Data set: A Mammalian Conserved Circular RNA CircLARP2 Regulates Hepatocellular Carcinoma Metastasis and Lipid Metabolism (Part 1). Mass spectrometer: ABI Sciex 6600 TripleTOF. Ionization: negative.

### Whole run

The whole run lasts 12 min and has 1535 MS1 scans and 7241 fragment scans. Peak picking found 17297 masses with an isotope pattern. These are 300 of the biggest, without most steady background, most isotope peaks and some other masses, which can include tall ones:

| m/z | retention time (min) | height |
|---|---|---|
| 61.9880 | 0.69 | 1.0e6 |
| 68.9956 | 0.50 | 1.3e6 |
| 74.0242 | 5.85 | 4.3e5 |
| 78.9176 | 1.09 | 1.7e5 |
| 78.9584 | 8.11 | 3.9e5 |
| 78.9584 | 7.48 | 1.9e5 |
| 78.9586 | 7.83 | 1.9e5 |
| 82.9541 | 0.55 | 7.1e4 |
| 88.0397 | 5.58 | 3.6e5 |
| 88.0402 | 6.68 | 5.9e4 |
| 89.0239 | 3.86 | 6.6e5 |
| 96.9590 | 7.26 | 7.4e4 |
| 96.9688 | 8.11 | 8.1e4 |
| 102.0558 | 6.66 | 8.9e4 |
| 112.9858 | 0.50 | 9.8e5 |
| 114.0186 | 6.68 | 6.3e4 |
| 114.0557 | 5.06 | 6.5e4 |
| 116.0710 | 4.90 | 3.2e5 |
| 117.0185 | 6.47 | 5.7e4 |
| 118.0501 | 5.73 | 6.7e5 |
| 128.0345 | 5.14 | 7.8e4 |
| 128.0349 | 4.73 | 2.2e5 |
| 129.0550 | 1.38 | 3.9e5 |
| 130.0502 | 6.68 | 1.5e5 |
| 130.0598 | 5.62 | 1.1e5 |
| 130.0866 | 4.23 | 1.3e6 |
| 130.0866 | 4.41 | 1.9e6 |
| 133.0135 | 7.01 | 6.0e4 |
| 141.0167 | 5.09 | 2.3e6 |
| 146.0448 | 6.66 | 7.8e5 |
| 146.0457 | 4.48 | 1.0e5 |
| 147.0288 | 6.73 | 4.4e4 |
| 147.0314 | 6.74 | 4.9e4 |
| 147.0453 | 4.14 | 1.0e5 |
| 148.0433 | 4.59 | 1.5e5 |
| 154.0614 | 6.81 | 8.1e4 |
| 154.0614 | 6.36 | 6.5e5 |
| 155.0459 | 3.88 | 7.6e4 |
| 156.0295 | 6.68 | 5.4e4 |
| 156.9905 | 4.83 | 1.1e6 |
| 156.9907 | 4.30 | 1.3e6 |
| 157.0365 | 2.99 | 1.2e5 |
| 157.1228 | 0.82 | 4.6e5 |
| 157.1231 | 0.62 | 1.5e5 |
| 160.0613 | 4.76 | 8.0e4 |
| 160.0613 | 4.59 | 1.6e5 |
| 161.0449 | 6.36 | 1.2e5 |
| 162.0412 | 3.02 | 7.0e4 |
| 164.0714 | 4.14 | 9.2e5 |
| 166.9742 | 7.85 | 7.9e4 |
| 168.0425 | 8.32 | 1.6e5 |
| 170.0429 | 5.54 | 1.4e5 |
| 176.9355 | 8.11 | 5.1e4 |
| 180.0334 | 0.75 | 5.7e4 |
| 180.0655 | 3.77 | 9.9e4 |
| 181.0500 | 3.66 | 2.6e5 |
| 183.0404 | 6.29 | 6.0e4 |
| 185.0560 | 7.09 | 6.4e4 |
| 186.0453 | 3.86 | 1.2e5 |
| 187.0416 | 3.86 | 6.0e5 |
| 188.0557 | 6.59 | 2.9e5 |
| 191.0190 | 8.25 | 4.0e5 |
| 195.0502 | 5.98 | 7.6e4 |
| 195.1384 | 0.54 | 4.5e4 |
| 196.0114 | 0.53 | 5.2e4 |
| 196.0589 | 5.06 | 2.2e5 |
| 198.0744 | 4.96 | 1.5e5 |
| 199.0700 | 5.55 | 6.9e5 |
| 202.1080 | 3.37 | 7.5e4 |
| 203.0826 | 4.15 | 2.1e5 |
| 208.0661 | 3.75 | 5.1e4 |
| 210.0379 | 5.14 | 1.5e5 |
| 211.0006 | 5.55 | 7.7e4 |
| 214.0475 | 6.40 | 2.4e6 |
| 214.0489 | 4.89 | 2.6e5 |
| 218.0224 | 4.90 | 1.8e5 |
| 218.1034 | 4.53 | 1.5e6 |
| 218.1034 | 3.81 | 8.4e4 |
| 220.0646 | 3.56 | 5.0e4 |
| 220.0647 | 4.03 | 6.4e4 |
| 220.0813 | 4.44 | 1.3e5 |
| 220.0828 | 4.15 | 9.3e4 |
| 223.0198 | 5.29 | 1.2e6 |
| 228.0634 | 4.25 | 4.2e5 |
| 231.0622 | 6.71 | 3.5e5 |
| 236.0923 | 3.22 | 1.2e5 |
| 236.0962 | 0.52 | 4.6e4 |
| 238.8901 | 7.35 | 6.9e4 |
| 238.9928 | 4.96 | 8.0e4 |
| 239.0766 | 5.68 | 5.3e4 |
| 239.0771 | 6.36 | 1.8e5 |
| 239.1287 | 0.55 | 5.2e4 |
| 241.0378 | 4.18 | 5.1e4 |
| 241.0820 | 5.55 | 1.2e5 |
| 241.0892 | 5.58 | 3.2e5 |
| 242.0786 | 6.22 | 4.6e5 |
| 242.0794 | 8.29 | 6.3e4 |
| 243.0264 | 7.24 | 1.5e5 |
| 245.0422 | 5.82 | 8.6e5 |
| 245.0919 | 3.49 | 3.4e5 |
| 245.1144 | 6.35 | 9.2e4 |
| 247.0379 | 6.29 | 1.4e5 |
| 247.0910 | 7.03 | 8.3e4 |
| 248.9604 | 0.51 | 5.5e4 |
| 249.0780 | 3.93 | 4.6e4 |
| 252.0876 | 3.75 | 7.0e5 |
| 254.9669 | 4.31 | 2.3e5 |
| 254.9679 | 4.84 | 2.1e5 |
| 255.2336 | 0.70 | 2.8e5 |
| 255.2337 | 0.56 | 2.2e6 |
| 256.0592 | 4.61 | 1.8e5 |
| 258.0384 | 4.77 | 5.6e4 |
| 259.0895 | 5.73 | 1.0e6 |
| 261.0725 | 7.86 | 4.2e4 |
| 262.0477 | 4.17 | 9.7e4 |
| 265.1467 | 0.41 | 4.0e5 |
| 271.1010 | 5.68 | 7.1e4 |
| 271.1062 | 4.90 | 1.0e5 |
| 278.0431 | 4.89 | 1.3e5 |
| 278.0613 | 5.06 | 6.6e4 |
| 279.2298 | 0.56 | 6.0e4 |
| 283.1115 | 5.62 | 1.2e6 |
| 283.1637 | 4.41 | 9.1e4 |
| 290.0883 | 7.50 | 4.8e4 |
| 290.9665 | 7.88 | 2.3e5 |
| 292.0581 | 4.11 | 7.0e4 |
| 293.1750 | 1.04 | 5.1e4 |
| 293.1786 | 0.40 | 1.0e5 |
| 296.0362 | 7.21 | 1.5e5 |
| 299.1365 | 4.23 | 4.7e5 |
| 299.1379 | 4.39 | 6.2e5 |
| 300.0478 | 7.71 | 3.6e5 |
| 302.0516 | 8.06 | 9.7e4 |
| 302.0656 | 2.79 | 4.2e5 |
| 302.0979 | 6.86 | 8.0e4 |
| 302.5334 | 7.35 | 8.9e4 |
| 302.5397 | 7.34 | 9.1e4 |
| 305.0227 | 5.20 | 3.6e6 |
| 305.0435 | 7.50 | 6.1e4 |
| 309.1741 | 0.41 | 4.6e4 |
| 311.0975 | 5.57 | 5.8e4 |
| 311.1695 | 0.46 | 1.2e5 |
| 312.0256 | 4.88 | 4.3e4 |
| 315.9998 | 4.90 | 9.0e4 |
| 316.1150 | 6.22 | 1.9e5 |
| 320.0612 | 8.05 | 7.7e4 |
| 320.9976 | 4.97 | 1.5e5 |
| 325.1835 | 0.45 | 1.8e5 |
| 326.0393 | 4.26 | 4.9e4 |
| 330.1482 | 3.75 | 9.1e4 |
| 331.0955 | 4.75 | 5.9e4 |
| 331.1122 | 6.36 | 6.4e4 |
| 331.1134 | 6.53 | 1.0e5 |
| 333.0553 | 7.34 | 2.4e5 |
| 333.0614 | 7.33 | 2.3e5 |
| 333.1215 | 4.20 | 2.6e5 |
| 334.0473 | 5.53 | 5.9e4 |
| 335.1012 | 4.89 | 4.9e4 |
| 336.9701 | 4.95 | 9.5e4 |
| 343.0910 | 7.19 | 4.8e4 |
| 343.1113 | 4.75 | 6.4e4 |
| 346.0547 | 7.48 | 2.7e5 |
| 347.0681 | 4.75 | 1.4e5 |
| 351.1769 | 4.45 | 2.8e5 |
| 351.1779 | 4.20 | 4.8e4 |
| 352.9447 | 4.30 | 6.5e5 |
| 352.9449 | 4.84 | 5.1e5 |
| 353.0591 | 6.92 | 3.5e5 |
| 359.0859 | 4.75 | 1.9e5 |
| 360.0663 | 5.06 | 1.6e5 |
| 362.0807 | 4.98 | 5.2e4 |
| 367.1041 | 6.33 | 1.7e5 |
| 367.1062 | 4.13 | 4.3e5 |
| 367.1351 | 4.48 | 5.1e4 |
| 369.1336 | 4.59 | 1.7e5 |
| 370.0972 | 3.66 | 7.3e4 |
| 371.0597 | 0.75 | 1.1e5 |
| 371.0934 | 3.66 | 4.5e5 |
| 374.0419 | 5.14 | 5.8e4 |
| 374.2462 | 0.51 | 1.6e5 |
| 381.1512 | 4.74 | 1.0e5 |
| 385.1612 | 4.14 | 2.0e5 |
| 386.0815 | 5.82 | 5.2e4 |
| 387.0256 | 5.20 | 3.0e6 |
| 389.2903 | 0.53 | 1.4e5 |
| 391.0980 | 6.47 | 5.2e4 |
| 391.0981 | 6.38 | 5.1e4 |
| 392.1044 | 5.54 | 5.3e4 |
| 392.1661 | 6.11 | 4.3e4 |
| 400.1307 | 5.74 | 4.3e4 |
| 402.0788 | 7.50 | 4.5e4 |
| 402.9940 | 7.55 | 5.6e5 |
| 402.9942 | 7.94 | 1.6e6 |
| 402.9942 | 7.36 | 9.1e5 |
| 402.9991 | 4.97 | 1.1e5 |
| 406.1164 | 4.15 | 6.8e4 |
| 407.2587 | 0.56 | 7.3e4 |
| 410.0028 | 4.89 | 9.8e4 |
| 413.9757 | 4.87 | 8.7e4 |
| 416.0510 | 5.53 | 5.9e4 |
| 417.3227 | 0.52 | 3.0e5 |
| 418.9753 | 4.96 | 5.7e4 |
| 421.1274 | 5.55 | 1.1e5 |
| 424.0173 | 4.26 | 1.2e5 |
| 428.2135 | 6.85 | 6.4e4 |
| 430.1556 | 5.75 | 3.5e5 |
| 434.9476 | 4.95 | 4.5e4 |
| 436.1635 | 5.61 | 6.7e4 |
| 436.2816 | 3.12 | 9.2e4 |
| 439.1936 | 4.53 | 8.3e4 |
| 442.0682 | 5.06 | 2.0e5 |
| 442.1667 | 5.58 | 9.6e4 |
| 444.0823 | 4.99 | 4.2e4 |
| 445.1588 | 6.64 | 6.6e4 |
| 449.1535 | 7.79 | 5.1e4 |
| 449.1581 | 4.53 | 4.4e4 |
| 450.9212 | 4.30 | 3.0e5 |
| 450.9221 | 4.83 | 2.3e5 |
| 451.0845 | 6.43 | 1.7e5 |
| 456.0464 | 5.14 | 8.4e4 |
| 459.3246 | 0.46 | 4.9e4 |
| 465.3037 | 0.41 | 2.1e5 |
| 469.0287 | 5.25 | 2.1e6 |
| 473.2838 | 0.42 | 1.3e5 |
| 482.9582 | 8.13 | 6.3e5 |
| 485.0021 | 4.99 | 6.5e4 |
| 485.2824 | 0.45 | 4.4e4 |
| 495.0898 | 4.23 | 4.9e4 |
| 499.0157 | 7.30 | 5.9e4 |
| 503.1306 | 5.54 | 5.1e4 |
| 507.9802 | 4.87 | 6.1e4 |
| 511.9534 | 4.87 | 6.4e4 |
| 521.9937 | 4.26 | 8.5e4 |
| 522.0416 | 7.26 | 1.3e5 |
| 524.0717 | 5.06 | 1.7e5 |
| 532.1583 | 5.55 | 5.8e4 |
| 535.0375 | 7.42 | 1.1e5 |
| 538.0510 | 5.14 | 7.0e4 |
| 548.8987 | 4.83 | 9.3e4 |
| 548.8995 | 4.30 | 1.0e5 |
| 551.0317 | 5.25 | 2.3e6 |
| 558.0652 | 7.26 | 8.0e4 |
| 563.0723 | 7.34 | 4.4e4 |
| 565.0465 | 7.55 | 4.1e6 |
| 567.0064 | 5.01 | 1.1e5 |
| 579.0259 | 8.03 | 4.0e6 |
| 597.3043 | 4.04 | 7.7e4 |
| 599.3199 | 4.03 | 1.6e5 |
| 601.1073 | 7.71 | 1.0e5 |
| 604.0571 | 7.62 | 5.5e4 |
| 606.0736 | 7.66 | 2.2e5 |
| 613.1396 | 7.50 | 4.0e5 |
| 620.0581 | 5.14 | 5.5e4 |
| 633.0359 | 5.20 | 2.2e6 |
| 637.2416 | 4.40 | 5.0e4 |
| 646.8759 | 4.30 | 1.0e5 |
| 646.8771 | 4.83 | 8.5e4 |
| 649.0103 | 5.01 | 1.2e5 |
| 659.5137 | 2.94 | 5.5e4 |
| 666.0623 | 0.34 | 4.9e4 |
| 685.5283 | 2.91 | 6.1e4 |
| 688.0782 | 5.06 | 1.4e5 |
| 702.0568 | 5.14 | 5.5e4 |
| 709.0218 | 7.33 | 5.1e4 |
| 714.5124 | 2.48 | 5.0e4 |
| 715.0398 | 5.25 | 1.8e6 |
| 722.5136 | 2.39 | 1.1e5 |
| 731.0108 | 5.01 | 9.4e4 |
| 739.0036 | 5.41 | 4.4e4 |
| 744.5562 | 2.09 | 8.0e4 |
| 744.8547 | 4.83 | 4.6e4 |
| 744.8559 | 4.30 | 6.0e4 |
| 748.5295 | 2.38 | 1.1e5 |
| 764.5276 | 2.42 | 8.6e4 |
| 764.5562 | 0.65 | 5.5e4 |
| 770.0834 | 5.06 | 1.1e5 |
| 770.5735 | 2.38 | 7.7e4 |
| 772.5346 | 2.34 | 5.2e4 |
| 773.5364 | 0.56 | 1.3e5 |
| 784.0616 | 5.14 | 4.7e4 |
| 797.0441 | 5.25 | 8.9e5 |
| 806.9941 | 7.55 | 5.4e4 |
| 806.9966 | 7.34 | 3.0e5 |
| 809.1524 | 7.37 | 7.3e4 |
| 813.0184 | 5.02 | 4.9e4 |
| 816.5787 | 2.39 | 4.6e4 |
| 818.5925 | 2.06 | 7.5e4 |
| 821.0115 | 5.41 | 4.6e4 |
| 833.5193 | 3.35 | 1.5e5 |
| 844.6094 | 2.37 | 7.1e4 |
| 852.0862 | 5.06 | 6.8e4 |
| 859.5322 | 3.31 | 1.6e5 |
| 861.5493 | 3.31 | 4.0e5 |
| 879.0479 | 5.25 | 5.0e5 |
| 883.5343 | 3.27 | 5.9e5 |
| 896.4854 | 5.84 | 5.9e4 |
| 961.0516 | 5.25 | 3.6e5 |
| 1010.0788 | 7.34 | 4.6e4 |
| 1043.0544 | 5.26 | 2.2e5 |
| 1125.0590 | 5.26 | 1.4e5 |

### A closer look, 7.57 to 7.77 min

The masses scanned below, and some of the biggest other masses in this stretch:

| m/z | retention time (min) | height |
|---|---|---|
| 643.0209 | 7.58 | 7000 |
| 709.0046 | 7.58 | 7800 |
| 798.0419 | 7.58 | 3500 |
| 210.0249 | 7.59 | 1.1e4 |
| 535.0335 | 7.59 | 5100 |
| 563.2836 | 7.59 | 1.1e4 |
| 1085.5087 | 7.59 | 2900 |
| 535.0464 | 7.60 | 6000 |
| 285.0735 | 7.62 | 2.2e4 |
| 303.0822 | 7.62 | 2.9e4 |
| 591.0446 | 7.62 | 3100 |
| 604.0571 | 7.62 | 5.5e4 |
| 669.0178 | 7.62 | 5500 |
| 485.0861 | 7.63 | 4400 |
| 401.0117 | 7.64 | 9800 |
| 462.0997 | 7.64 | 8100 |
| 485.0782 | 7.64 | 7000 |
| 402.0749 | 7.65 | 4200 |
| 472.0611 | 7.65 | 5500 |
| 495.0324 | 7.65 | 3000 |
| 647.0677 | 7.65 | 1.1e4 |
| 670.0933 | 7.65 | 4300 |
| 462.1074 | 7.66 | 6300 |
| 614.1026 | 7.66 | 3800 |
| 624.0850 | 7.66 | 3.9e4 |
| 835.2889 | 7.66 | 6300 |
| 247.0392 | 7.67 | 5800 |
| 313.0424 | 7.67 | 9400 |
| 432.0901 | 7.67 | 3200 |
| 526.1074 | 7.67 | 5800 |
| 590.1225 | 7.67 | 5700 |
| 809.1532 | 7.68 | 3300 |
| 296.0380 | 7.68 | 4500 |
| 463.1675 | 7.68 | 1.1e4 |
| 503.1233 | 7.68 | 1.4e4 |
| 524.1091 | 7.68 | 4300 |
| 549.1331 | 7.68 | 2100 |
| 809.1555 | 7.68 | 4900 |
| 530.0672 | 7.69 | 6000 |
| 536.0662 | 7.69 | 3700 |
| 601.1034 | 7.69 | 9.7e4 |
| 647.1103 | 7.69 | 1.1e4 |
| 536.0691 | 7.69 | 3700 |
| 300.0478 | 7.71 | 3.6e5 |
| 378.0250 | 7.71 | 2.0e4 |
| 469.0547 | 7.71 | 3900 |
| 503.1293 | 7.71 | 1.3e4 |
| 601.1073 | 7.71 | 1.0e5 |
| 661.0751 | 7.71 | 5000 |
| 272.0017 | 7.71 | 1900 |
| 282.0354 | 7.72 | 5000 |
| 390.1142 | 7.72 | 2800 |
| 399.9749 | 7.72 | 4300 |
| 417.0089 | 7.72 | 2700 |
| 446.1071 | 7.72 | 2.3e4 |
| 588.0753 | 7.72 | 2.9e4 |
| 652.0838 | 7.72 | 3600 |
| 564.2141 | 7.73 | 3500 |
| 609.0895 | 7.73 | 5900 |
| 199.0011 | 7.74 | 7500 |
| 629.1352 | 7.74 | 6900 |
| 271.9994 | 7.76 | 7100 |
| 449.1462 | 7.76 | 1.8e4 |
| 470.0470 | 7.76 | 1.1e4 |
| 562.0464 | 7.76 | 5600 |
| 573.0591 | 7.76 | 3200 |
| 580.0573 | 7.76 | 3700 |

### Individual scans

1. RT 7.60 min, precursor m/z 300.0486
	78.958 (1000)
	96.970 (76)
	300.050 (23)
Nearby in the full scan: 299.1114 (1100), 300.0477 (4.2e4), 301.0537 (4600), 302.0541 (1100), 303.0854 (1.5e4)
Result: Ion formula C8H15NO9P-; adduct and structure open. May be an in-source fragment. Confidence 1.00.
Peaks:
78.958: O3P-
96.970: H2O4P-
300.050: C8H15NO9P- precursor

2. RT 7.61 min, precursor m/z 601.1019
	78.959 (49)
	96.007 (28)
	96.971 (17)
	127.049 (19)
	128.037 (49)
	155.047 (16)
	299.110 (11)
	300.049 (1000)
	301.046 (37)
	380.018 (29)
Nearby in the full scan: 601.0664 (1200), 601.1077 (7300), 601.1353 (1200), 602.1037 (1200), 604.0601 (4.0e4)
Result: Ion formula C16H31N2O18P2-; adduct and structure open. Confidence 0.98.
Peaks:
78.959: O3P-

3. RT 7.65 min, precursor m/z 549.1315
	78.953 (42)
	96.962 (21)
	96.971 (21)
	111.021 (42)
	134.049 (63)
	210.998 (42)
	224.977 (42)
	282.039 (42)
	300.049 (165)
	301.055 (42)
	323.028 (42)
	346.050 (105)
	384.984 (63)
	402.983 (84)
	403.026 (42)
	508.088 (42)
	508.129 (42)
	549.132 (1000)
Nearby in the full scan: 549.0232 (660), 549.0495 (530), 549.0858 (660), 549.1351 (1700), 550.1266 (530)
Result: Ion formula C17H30N2O16P-; adduct and structure open. This ion alone may not settle the call. Confidence 0.92.
Peaks:
96.971: H2O4P-
111.021: C2H8O3P-
323.028: C9H12N2O9P-
549.132: C17H30N2O16P- precursor

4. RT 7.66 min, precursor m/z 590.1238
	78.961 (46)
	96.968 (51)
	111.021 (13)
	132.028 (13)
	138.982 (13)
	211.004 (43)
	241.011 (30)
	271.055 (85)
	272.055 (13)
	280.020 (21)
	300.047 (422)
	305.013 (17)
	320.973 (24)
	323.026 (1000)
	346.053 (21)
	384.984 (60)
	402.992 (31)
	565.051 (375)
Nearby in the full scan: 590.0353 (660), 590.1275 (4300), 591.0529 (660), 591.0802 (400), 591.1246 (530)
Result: Tentative composition C19H25N7O13P-. This ion alone may not settle the call. Confidence 0.69.

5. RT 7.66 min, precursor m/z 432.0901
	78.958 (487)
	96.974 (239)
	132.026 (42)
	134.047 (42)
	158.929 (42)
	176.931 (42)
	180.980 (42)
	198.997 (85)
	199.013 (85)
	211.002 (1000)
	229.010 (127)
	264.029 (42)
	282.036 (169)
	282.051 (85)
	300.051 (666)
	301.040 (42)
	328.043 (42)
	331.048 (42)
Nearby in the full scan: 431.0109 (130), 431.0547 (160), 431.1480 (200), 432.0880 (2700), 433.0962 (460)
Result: Likely formula C13H24NO13P ([M-H]-, ion C13H23NO13P-). Confidence 0.93.
Peaks:
78.958: O3P-
229.010: C5H10O8P-
264.029: C8H11NO7P-
282.036: C8H13NO8P-
328.043: C9H15NO10P-

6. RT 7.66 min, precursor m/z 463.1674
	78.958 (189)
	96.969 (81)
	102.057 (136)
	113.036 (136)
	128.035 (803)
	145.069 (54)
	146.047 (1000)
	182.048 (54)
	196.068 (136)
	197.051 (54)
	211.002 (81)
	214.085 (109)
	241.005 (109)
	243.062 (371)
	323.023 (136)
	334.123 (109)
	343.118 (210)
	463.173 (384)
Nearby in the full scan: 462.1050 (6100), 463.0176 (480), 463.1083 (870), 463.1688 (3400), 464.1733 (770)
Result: Ion formula C17H27N4O11-; adduct and structure open. This scan alone may not settle the call. Confidence 0.92.
Peaks:
102.057: C4H8NO2-
113.036: C4H5N2O2-
128.035: C5H6NO3-
146.047: C5H8NO4-
243.062: C9H11N2O6-
463.173: C17H27N4O11- precursor

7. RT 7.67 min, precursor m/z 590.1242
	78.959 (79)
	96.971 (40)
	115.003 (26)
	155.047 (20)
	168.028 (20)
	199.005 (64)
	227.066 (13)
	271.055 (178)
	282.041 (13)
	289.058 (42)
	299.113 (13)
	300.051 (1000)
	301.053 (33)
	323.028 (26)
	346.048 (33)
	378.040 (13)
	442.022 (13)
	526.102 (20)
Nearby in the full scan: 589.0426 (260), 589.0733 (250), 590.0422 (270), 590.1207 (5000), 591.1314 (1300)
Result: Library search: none. No confident formula.

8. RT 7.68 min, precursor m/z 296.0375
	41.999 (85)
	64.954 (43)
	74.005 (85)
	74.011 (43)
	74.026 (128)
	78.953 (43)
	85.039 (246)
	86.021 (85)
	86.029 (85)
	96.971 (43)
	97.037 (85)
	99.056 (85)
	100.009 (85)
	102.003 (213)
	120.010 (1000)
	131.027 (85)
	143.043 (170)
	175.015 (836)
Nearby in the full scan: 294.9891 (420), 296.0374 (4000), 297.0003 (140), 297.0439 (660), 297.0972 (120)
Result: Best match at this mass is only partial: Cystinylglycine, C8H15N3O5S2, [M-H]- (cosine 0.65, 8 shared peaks). No confident formula. Fragments with one fitting formula: 74.026 C2H4NO2-.

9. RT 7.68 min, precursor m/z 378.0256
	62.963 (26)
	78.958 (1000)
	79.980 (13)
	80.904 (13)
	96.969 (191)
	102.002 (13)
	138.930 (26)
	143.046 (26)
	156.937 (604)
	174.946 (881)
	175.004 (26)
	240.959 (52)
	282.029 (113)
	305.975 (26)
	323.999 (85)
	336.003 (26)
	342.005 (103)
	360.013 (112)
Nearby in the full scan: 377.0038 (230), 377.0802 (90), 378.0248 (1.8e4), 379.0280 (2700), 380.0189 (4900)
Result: Likely inorganic or metal-containing ion. Confidence 0.80.

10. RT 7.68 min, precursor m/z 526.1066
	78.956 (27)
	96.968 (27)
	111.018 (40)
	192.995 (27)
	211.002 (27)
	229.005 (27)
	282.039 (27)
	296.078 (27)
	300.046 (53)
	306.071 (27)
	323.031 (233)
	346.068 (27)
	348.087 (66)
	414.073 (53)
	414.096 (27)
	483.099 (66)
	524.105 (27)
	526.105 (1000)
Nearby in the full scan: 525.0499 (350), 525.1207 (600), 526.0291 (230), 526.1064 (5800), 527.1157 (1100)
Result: Tentative composition C18H21N7O10P-. This ion alone may not settle the call. Confidence 0.70.
Peaks:
483.099: C17H20N6O9P- (HNCO lost)
526.105: C18H21N7O10P- precursor

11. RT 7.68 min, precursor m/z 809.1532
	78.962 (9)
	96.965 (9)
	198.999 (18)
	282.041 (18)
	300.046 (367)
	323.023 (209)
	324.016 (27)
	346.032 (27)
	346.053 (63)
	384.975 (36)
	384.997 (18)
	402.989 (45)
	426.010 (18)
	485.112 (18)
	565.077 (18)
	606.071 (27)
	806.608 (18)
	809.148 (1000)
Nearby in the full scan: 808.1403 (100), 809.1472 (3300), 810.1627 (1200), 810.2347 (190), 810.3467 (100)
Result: Tentative composition C25H39N4O22P2-. Confidence 0.65.
Ranked candidates:
21% UDP-N-acetylmuramoyl-alanine, CC(=O)NC1C(OP(=O)(O)OP(=O)(O)OCC2OC(n3ccc(=O)[nH]c3=O)C(O)C2O)OC(CO)C(O)C1OC(C)C(=O)NC(C)C(=O)O as [M+CH3COO]-
19% CC(=O)NC1C(OC2C(O)C(CO)OC(OP(=O)(O)OP(=O)(O)OCC3OC(n4ccc(=O)[nH]c4=O)C(O)C3O)C2NC(C)=O)OC(CO)C(O)C1O as [M-H]-
7% CC(=O)NC1C(OC2C(CO)OC(OP(=O)(O)OP(=O)(O)OCC3OC(n4ccc(=O)[nH]c4=O)C(O)C3O)C(NC(C)=O)C2O)OC(CO)C(O)C1O as [M-H]-
53% something else

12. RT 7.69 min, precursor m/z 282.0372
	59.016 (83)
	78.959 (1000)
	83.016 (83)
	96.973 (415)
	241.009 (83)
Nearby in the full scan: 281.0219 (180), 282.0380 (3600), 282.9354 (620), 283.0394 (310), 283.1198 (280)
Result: Ion formula C8H13NO8P-; adduct and structure open. May be an in-source fragment. Confidence 0.94.
Peaks:
78.959: O3P-

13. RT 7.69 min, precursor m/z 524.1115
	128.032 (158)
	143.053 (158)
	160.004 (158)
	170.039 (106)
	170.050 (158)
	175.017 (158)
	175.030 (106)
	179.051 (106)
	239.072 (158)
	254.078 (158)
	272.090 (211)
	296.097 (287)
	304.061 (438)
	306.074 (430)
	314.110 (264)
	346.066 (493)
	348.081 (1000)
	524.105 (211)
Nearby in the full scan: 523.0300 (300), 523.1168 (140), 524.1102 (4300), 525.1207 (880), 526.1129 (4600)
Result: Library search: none. No confident formula. Neutral losses: C6H8O6 to 348.081.

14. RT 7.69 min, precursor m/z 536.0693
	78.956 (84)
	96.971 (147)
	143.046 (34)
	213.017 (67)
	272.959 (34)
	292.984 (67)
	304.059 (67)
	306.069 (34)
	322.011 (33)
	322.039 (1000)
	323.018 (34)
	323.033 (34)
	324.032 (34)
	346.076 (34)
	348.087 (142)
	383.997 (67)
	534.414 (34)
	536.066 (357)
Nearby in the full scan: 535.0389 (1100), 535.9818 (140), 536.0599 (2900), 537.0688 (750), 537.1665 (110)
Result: Likely formula C14H25N3O15P2 ([M-H]-, ion C14H24N3O15P2-).

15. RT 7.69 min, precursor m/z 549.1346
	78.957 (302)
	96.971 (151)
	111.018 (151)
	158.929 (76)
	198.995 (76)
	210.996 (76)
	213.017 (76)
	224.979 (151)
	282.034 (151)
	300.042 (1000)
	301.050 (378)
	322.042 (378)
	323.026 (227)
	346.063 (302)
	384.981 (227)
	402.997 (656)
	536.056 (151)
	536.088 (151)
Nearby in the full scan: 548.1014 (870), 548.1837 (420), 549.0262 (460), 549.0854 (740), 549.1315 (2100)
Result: Ion formula C17H30N2O16P-; adduct and structure open. This ion alone may not settle the call. Confidence 0.93.
Peaks:
96.971: H2O4P-
224.979: C5H6O8P-
300.042: C15H11NO4P-
322.042: C10H12NO11-
346.063: C9H16NO13-

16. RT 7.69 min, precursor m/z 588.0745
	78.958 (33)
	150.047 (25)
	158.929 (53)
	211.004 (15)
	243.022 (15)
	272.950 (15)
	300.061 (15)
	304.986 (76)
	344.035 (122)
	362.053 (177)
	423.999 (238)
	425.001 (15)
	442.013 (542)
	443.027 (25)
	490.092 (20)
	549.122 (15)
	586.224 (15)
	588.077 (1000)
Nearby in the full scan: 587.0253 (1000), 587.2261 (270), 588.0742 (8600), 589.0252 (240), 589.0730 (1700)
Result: Likely GDP-L-fucose, CC1OC(OP(=O)(O)OP(=O)(O)OCC2OC(n3cnc4c(=O)[nH]c(N)nc43)C(O)C2O)C(O)C(O)C1O or a close isomer (C16H25N5O15P2, [M-H]-).

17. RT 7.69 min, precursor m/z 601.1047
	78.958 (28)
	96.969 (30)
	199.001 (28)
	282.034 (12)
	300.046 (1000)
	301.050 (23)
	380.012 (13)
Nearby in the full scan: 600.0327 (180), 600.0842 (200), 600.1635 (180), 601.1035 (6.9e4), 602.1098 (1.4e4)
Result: Ion formula C16H31N2O18P2-; adduct and structure open.

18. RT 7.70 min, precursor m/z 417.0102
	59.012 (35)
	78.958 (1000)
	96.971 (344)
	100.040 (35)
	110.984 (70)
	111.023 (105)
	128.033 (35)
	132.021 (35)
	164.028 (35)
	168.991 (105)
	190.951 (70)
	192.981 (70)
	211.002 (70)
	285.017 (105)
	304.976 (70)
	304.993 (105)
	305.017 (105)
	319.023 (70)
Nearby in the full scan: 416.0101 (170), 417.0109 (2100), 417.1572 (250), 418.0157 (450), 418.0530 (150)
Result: Tentative composition C10H15N2O12P2-. Confidence 0.59.
Peaks:
78.958: O3P-
96.971: H2O4P-
110.984: CH4O4P-
168.991: C3H6O6P-
211.002: C5H8O7P-
Ranked candidates for C10H16N2O12P2 [M-H]-:
15% COP(=O)(O)OP(=O)(O)OCC1OC(n2ccc(=O)[nH]c2=O)C(O)C1O
10% COc1nc(=O)ccn1C1OC(COP(=O)(O)OP(=O)(O)O)C(O)C1O
5% COP(=O)(O)OC1C(COP(=O)(O)O)OC(n2ccc(=O)[nH]c2=O)C1O
5% Cn1c(=O)ccn(C2OC(COP(=O)(O)OP(=O)(O)O)C(O)C2O)c1=O
4% CC1(O)C(O)C(COP(=O)(O)OP(=O)(O)O)OC1n1ccc(=O)[nH]c1=O
61% something else

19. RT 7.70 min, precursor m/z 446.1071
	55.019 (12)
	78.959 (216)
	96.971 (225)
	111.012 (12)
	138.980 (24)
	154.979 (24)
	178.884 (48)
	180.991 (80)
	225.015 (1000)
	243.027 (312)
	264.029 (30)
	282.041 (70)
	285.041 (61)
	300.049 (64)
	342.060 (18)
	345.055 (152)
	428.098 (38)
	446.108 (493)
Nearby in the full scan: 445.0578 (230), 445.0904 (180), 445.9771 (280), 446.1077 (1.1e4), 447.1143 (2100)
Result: Likely formula C14H26NO13P ([M-H]-, ion C14H25NO13P-). Confidence 0.97.
Peaks:
78.959: O3P-
96.971: H2O4P-
180.991: C4H6O6P-
225.015: C6H10O7P-
243.027: C6H12O8P-
300.049: C8H15NO9P-
446.108: C14H25NO13P- precursor

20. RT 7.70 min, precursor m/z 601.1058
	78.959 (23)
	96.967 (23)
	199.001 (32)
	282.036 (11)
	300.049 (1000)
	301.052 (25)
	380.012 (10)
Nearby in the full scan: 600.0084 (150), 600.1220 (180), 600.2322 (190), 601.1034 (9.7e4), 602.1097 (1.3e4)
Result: Ion formula C16H31N2O18P2-; adduct and structure open. Confidence 0.98.

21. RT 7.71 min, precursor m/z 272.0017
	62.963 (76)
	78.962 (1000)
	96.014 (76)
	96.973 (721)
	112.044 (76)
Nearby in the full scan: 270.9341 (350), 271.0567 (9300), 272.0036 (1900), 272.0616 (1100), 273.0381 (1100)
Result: Tentative composition C6H11NO7PS-. This scan alone may not settle the call. Some main peaks are unassigned, so the spectrum may be mixed.

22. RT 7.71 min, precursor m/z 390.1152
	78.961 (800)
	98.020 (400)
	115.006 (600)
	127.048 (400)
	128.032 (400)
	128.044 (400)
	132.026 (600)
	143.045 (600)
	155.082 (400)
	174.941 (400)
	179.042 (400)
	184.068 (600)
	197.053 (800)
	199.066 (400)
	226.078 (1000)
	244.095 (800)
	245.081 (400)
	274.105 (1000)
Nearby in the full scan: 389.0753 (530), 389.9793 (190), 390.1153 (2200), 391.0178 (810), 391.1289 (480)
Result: Tentative composition C14H20N3O10-.

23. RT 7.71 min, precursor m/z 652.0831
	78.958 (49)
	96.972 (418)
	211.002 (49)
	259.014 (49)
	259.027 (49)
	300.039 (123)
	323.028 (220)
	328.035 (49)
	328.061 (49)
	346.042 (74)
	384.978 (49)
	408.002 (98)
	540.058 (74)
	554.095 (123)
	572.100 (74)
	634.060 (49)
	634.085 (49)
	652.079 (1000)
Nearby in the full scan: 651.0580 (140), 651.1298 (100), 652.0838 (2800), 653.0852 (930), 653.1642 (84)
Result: Tentative composition C19H24N7O15P2-. Confidence 0.58.
Peaks:
78.958: O3P-
652.079: C19H24N7O15P2- precursor

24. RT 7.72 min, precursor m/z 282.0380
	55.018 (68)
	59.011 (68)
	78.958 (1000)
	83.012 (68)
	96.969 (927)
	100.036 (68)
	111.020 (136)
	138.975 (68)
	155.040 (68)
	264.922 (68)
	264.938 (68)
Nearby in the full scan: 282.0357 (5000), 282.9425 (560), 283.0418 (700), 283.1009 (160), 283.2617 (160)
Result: Ion formula C8H13NO8P-; adduct and structure open. This ion alone may not settle the call. Confidence 0.95.
Peaks:
55.018: C3H3O-
78.958: O3P-
96.969: H2O4P-

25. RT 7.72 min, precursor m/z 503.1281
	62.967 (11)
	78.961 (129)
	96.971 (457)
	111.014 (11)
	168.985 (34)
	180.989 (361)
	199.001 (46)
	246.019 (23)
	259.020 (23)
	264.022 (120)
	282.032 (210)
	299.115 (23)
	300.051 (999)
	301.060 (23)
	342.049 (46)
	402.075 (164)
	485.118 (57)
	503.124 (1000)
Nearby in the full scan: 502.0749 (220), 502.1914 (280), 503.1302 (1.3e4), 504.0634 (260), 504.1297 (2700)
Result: Likely formula C16H29N2O14P ([M-H]-, ion C16H28N2O14P-).

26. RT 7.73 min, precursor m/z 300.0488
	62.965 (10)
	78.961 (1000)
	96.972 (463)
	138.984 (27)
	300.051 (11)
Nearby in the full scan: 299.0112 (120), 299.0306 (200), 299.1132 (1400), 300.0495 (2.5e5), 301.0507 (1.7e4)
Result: Ion formula C8H15NO9P-; adduct and structure open. May be an in-source fragment. Some main peaks are unassigned, so the spectrum may be mixed.

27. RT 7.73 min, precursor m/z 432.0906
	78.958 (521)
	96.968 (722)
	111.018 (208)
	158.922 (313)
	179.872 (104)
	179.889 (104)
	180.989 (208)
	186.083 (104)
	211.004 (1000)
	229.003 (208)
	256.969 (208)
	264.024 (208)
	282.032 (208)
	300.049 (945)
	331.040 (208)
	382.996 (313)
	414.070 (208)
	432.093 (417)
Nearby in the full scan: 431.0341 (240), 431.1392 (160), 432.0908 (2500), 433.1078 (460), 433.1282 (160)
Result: Likely formula C13H24NO13P ([M-H]-, ion C13H23NO13P-). This scan alone may not settle the call. Confidence 0.90.
Peaks:
78.958: O3P-
180.989: C4H6O6P-
256.969: C5H6O10P-
300.049: C8H15NO9P-
432.093: C13H23NO13P- precursor

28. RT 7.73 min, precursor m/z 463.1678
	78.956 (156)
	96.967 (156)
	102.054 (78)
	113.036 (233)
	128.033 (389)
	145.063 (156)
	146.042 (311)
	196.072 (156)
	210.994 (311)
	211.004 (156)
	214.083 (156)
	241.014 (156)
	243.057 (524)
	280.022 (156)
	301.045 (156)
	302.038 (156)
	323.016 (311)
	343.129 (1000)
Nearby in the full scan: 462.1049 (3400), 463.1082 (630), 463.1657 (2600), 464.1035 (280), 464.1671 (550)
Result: Ion formula C17H27N4O11-; adduct and structure open. This scan alone may not settle the call. Confidence 0.92.
Peaks:
113.036: C4H5N2O2-
196.072: C8H10N3O3-
214.083: C8H12N3O4-
301.045: C14H9N2O6-

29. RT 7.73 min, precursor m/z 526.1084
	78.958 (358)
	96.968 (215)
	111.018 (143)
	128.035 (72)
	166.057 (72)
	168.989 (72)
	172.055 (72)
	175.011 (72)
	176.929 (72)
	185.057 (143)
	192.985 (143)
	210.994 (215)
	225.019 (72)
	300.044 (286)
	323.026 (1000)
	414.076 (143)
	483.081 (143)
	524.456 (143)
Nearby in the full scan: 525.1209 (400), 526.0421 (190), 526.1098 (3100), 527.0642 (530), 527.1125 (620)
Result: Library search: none. No confident formula. Neutral losses: C8H13NO5 to 323.026. Fragments with one fitting formula: 128.035 C5H6NO3-.

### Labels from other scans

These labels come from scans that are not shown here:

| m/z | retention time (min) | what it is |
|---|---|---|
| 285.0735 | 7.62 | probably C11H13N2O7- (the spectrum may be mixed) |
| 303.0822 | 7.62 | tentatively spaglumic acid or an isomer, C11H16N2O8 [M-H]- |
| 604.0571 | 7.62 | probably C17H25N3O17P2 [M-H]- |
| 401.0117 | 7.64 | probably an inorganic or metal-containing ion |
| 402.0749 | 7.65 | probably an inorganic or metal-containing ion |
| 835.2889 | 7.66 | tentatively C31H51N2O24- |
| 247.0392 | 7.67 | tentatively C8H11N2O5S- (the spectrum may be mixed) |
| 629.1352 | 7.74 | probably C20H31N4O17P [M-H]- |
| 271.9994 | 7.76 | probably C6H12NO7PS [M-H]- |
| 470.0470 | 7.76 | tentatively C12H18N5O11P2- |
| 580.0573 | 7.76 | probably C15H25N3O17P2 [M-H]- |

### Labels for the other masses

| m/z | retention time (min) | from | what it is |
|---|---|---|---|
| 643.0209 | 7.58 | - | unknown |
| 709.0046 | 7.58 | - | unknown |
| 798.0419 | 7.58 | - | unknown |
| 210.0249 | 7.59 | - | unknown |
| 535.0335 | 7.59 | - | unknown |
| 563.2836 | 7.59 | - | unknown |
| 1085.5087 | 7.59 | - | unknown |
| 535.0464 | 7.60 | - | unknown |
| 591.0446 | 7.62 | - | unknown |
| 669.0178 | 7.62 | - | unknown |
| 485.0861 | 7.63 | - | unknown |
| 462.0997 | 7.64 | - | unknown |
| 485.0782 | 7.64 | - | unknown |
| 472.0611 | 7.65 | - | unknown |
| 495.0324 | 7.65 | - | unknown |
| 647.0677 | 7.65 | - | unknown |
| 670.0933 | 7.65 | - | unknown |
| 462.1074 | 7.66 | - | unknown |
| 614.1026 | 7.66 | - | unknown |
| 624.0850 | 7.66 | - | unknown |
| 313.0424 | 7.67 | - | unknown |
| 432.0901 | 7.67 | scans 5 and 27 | probably C13H24NO13P [M-H]- |
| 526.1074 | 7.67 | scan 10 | tentatively C18H21N7O10P- |
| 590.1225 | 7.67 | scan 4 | tentatively C19H25N7O13P- |
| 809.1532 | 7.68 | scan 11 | tentatively C25H39N4O22P2- |
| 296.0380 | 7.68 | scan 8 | unknown |
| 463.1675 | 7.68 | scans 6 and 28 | probably C17H27N4O11- |
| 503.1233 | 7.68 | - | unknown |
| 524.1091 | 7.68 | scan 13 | unknown |
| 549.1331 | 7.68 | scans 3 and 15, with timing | probably [M+HCOO]- of the molecule that gives 503.1293 (C16H29N2O14P) |
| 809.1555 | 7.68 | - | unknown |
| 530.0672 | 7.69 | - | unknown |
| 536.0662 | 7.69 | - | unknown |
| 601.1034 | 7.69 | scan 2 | C16H31N2O18P2- |
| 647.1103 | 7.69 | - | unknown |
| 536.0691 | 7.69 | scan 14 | probably C14H25N3O15P2 [M-H]- |
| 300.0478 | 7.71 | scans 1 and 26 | C8H15NO9P- |
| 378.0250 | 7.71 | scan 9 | probably an inorganic or metal-containing ion |
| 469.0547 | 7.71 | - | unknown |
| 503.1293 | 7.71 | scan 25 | probably C16H29N2O14P [M-H]- |
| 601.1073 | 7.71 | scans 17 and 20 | probably C16H31N2O18P2- |
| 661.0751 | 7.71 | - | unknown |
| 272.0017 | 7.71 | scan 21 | tentatively C6H11NO7PS- (the spectrum may be mixed) |
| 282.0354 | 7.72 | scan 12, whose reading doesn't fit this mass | unknown |
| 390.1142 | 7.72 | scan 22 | tentatively C14H20N3O10- |
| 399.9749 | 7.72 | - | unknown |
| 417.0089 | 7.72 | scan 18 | tentatively C10H15N2O12P2- |
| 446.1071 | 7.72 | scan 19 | probably C14H26NO13P [M-H]- |
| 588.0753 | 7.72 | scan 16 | likely GDP-L-fucose or an isomer, C16H25N5O15P2 [M-H]- |
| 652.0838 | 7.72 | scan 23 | tentatively C19H24N7O15P2- |
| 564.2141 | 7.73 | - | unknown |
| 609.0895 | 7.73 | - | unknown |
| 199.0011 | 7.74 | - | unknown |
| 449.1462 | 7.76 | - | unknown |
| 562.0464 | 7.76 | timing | probably [M-H-H2O]- of the molecule that gives 580.0573 (C15H25N3O17P2) |
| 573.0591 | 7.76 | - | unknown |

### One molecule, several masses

- At 7.71 min, 2 masses probably come from one molecule, C16H29N2O14P: 503.1293 [M-H]- and 549.1331 [M+HCOO]-.
- At 7.76 min, 2 masses probably come from one molecule, C15H25N3O17P2: 580.0573 [M-H]- and 562.0464 [M-H-H2O]-.